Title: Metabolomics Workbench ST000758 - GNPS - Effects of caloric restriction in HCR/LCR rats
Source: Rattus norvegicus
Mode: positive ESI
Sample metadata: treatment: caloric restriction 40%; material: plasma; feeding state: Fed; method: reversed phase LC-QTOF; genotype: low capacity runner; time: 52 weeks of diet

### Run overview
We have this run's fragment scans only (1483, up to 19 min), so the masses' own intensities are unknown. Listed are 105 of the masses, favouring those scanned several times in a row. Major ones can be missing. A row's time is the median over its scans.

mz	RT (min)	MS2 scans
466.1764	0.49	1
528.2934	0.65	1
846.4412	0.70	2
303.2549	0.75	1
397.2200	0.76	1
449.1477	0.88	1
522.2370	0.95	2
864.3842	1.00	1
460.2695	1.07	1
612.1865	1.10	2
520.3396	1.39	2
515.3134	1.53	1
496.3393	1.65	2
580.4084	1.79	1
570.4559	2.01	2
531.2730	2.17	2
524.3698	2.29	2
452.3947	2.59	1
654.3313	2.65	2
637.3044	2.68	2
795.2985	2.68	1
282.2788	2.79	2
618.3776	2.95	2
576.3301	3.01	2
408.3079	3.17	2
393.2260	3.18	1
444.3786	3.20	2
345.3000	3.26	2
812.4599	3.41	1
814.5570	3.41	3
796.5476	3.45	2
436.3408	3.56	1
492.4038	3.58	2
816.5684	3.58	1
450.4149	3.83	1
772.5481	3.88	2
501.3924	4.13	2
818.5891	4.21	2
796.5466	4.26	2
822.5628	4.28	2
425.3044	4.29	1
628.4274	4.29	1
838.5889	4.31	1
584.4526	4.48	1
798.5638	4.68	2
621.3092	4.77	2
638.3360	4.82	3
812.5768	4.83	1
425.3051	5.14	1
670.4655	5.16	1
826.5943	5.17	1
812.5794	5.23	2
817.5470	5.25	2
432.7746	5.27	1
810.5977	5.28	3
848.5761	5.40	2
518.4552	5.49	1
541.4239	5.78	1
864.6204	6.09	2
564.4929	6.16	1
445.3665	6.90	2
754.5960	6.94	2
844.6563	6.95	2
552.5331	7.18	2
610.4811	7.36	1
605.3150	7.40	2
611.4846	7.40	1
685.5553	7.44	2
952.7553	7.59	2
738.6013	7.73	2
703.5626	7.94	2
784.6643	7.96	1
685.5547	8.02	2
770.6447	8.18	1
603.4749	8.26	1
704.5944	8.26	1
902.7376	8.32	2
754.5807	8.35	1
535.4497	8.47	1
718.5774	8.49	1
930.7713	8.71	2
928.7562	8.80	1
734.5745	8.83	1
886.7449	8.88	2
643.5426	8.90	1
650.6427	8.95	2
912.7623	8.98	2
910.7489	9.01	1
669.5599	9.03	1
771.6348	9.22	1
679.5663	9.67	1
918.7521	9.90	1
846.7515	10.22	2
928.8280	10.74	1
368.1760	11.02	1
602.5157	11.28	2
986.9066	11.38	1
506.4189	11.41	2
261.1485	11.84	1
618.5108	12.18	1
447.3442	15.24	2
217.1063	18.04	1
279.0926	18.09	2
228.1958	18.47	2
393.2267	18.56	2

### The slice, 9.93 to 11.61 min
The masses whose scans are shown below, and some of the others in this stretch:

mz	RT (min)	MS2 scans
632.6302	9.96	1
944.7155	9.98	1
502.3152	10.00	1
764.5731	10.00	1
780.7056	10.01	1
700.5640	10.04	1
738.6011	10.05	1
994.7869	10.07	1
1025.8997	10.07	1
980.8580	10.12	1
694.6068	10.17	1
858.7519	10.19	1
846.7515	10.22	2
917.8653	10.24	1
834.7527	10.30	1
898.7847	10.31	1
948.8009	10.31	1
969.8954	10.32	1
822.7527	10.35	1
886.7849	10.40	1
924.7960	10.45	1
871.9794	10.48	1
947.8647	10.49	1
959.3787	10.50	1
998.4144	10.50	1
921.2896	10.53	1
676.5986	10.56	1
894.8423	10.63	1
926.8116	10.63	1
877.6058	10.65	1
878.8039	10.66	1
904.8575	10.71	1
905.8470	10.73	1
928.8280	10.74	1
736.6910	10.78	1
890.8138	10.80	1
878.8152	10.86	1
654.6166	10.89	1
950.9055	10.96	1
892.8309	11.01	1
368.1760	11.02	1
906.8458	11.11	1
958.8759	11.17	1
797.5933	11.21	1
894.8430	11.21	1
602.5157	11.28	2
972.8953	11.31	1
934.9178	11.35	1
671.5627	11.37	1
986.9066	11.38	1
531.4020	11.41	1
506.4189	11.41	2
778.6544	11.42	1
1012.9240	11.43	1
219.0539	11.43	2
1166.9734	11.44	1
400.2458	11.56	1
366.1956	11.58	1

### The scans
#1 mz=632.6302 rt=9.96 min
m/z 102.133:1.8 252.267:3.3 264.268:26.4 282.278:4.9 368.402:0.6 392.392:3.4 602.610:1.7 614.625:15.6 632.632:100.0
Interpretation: The fragments point to ceramide: Cer 18:1;O2/24:0, C42H83NO3, [M+H-H2O]+. Double-bond positions are not determined.
Peaks:
  264.268 C18H34N+
  282.278 C18H36NO+
  392.392 C26H50NO+
  614.625 C42H80NO+ (H2O lost)
  632.632 C42H82NO2+ (precursor)

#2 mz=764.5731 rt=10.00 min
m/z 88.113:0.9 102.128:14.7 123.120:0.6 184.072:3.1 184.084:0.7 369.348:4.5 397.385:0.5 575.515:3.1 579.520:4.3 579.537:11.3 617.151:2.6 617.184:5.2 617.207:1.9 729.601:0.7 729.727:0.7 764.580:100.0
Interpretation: Low-mass fragments fit 102.128 C6H16N+, 88.113 C5H14N+.

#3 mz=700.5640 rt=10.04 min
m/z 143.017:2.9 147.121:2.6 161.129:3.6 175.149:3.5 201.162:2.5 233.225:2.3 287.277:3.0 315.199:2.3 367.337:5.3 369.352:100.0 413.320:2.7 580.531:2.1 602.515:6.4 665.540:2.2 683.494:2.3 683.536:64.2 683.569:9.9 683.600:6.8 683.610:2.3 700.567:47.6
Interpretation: Tentative formulas, best first: C39H78N3O5S+ 0.20.

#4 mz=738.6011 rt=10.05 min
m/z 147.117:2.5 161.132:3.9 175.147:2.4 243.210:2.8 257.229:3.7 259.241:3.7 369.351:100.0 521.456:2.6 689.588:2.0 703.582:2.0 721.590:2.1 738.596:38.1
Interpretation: Ion C47H80NO5+, likely [M+NH4]+ of C47H76O5; structure open. Confidence 0.92.
Candidates for C47H76O5 [M+NH4]+, with the chance of each:
  CCCCCC(O)C=CC1C(O)CC(=O)C1CC=CCCCC(=O)OC1CCC2(C)C(=CCC3C2CCC2(C)C(C(C)CCCC(C)C)CCC32)C1 (0.14)
  something else (0.86)
Peaks:
  369.351 C27H45+
  738.596 C47H80NO5+ (precursor)

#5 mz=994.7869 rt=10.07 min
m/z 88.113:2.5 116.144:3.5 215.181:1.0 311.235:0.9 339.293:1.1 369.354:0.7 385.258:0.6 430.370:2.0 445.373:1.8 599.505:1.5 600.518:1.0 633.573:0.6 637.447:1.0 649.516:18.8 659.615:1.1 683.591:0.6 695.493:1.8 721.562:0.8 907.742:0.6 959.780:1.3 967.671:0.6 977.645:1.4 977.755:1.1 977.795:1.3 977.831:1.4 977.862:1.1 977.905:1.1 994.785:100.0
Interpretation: Ion C65H104NO6+, likely [M+NH4]+ of C65H100O6; structure open. Confidence 0.92. Likely class: Glycerolipids.
Peaks:
  215.181 C16H23+
  430.370 C28H48NO2+
  599.505 C39H67O4+
  637.447 C40H61O6+
  649.516 C43H69O4+
  721.562 C50H73O3+
  977.755 C65H101O6+ (NH3 lost)
  994.785 C65H104NO6+ (precursor)

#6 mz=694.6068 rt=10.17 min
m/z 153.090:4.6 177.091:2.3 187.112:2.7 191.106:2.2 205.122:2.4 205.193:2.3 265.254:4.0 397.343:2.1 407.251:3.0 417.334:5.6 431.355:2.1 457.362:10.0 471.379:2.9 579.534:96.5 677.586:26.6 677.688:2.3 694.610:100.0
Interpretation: Tentative composition C46H80NO3+. The call may need more than this one scan.

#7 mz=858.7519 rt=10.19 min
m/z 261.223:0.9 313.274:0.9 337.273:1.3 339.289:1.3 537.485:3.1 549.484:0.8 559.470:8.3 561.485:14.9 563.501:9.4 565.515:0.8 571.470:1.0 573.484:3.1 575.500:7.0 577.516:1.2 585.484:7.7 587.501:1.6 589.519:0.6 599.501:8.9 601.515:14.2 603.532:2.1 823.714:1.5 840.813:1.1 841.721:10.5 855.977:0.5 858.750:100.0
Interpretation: Ion formula C54H100NO6+; adduct and structure open. Confidence 1.00. Likely class: Glycerolipids.
Peaks:
  261.223 C18H29O+
  313.274 C19H37O3+
  337.273 C21H37O3+
  339.289 C21H39O3+
  537.485 C34H65O4+
  559.470 C36H63O4+
  561.485 C36H65O4+
  563.501 C36H67O4+
  571.470 C37H63O4+
  575.500 C37H67O4+
  577.516 C37H69O4+
  587.501 C38H67O4+
  599.501 C39H67O4+
  603.532 C39H71O4+
  823.714 C54H95O5+ (H2O + NH3 lost)
  858.750 C54H100NO6+ (precursor)

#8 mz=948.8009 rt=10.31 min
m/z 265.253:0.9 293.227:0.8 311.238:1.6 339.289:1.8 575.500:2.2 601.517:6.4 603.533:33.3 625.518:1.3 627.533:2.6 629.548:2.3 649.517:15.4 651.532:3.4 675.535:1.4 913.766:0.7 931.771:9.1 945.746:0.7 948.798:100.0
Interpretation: [M+NH4]+ of TG 58:8, C61H102O6 (rule-based lipid annotation). Sum composition; the individual chains are not resolved.
Peaks:
  311.238 C22H31O+
  339.289 C21H39O3+
  601.517 C39H69O4+
  603.533 C39H71O4+
  627.533 C41H71O4+
  629.548 C41H73O4+
  649.517 C43H69O4+
  651.532 C43H71O4+
  675.535 C45H71O4+
  931.771 C61H103O6+ (NH3 lost)
  948.798 C61H106NO6+ (precursor)

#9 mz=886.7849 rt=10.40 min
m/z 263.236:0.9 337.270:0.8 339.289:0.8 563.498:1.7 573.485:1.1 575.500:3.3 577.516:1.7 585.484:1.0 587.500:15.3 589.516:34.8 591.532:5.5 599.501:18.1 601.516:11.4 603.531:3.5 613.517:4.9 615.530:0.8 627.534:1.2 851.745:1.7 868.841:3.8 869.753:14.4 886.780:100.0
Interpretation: Formula only (level 4): ion C56H104NO6+; adduct uncertain.
Peaks:
  577.516 C37H69O4+
  591.532 C38H71O4+
  599.501 C39H67O4+
  613.517 C40H69O4+
  851.745 C56H99O5+ (H2O + NH3 lost)
  886.780 C56H104NO6+ (precursor)

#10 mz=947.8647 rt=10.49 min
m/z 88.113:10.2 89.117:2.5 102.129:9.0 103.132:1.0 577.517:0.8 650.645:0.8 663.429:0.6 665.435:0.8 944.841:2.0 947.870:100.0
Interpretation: Low-mass fragments fit 102.129 C6H16N+, 88.113 C5H14N+.

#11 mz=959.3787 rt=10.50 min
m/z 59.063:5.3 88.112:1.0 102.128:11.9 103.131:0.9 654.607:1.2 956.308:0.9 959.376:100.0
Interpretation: Low-mass fragments fit 102.128 C6H16N+, 88.112 C5H14N+.

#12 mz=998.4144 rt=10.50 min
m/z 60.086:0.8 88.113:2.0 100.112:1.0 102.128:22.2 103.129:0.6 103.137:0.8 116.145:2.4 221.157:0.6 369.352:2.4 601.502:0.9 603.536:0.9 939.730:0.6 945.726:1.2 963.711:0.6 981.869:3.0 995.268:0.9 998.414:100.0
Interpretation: Low-mass fragments fit 116.145 C7H18N+, 102.128 C6H16N+, 88.113 C5H14N+.

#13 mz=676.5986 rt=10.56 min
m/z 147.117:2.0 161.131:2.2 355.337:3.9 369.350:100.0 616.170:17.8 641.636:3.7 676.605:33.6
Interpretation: Level 3: CE 19:4 | C46H74O2 | [M+NH4]+. Double-bond position and branching are not determined.
Peaks:
  369.350 C27H45+
  676.605 C46H78NO2+ (precursor)

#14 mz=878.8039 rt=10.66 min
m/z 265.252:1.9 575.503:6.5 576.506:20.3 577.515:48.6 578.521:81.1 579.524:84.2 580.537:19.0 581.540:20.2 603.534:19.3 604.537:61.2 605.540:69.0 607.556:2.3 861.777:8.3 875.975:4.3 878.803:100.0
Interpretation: Tentative composition C55H106NO6+. What was isolated is the M+2 isotope of that ion.

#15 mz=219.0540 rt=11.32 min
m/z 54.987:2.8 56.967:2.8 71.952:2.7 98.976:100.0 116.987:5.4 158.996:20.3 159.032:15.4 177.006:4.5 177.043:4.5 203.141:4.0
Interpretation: Likely metal adduct ion. Confidence 0.60.

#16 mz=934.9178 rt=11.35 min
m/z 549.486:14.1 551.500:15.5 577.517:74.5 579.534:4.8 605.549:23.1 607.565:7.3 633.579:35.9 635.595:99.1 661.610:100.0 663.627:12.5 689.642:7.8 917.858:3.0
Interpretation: Tentative composition C60H120NO5+.

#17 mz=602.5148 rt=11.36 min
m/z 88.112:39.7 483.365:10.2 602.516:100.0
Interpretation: Tentative composition C38H68NO4+. This scan alone may not settle the call. Confidence 0.78.
Candidates, with the chance of each:
  CCCCCNC(=O)CCCCCCCCCCCCCOC1CC2(C)C(O)CCC2C2CCC3CC(=O)CCC3(C)C12 as [M+H]+ (0.10)
  CCCCCCCCCCCCCCCCCCCCCCCCCCCCCc1cc(=O)c2c(O)cc(O)cc2o1 as [M+NH4]+ (0.07)
  something else (0.83)
Peaks:
  88.112 C5H14N+
  602.516 C38H68NO4+ (precursor)

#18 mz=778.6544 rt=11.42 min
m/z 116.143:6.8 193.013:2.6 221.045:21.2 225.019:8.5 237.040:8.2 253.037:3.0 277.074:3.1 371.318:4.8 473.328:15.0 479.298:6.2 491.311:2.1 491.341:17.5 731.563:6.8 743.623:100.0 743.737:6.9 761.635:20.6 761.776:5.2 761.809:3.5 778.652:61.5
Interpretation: Neutral losses: H2O + NH3 to 743.623. Low-mass fragments fit 116.143 C7H18N+.

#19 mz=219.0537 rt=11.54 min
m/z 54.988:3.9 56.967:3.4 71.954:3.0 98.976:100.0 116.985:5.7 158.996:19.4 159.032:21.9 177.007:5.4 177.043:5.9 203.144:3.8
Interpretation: Likely metal adduct ion. Confidence 0.60.

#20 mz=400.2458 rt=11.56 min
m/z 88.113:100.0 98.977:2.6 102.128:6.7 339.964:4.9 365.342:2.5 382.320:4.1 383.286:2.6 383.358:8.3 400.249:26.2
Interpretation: Low-mass fragments fit 102.128 C6H16N+, 88.113 C5H14N+.

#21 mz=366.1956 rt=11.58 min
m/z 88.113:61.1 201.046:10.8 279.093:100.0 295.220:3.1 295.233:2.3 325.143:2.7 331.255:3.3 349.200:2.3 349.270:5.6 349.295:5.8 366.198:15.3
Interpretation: Low-mass fragments fit 88.113 C5H14N+. Tentative formulas, best first: C25H24N3+ 0.49.

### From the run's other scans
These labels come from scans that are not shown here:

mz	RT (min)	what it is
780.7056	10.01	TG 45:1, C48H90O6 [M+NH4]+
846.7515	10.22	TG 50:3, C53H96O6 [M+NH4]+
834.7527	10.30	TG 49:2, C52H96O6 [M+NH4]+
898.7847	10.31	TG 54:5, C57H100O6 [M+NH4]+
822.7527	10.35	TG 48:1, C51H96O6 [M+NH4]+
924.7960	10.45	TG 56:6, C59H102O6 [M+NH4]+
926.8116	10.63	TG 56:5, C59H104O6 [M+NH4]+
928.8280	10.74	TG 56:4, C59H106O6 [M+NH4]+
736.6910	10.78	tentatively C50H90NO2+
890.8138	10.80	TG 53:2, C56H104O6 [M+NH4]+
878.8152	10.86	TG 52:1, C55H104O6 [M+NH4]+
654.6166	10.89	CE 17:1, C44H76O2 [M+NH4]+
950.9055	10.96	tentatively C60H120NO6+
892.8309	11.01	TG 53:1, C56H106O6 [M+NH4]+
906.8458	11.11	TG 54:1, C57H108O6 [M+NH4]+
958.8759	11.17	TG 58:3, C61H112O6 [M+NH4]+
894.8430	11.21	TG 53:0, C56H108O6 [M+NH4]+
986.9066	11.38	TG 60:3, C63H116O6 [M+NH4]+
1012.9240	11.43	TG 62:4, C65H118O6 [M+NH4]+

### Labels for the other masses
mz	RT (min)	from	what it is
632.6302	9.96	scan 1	Cer 18:1;O2/24:0, C42H83NO3 [M+H-H2O]+
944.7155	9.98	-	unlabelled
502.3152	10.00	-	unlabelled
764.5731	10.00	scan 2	unlabelled
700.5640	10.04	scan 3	unlabelled
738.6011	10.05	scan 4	probably C47H76O5 [M+NH4]+
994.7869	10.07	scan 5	probably C65H100O6 [M+NH4]+
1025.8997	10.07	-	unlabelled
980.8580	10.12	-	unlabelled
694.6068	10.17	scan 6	tentatively C46H80NO3+
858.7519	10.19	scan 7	C54H100NO6+
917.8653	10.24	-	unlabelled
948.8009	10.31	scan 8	TG 58:8, C61H102O6 [M+NH4]+
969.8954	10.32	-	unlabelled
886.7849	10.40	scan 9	C56H104NO6+
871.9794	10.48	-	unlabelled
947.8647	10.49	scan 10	unlabelled
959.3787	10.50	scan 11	unlabelled
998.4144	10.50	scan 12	unlabelled
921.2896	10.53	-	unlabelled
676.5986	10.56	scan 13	CE 19:4, C46H74O2 [M+NH4]+
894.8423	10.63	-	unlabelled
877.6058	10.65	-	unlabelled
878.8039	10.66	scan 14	perhaps an isotope peak of C55H106NO6+
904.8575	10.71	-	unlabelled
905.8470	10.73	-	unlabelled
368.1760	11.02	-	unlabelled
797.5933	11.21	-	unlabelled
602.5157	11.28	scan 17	tentatively C38H68NO4+
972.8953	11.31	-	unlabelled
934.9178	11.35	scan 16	tentatively C60H120NO5+
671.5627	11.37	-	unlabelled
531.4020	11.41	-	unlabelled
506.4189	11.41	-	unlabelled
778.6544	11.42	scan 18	unlabelled
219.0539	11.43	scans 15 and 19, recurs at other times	probably a metal adduct ion (perhaps background, or a peak's tail)
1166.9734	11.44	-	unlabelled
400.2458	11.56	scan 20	unlabelled
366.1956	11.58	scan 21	unlabelled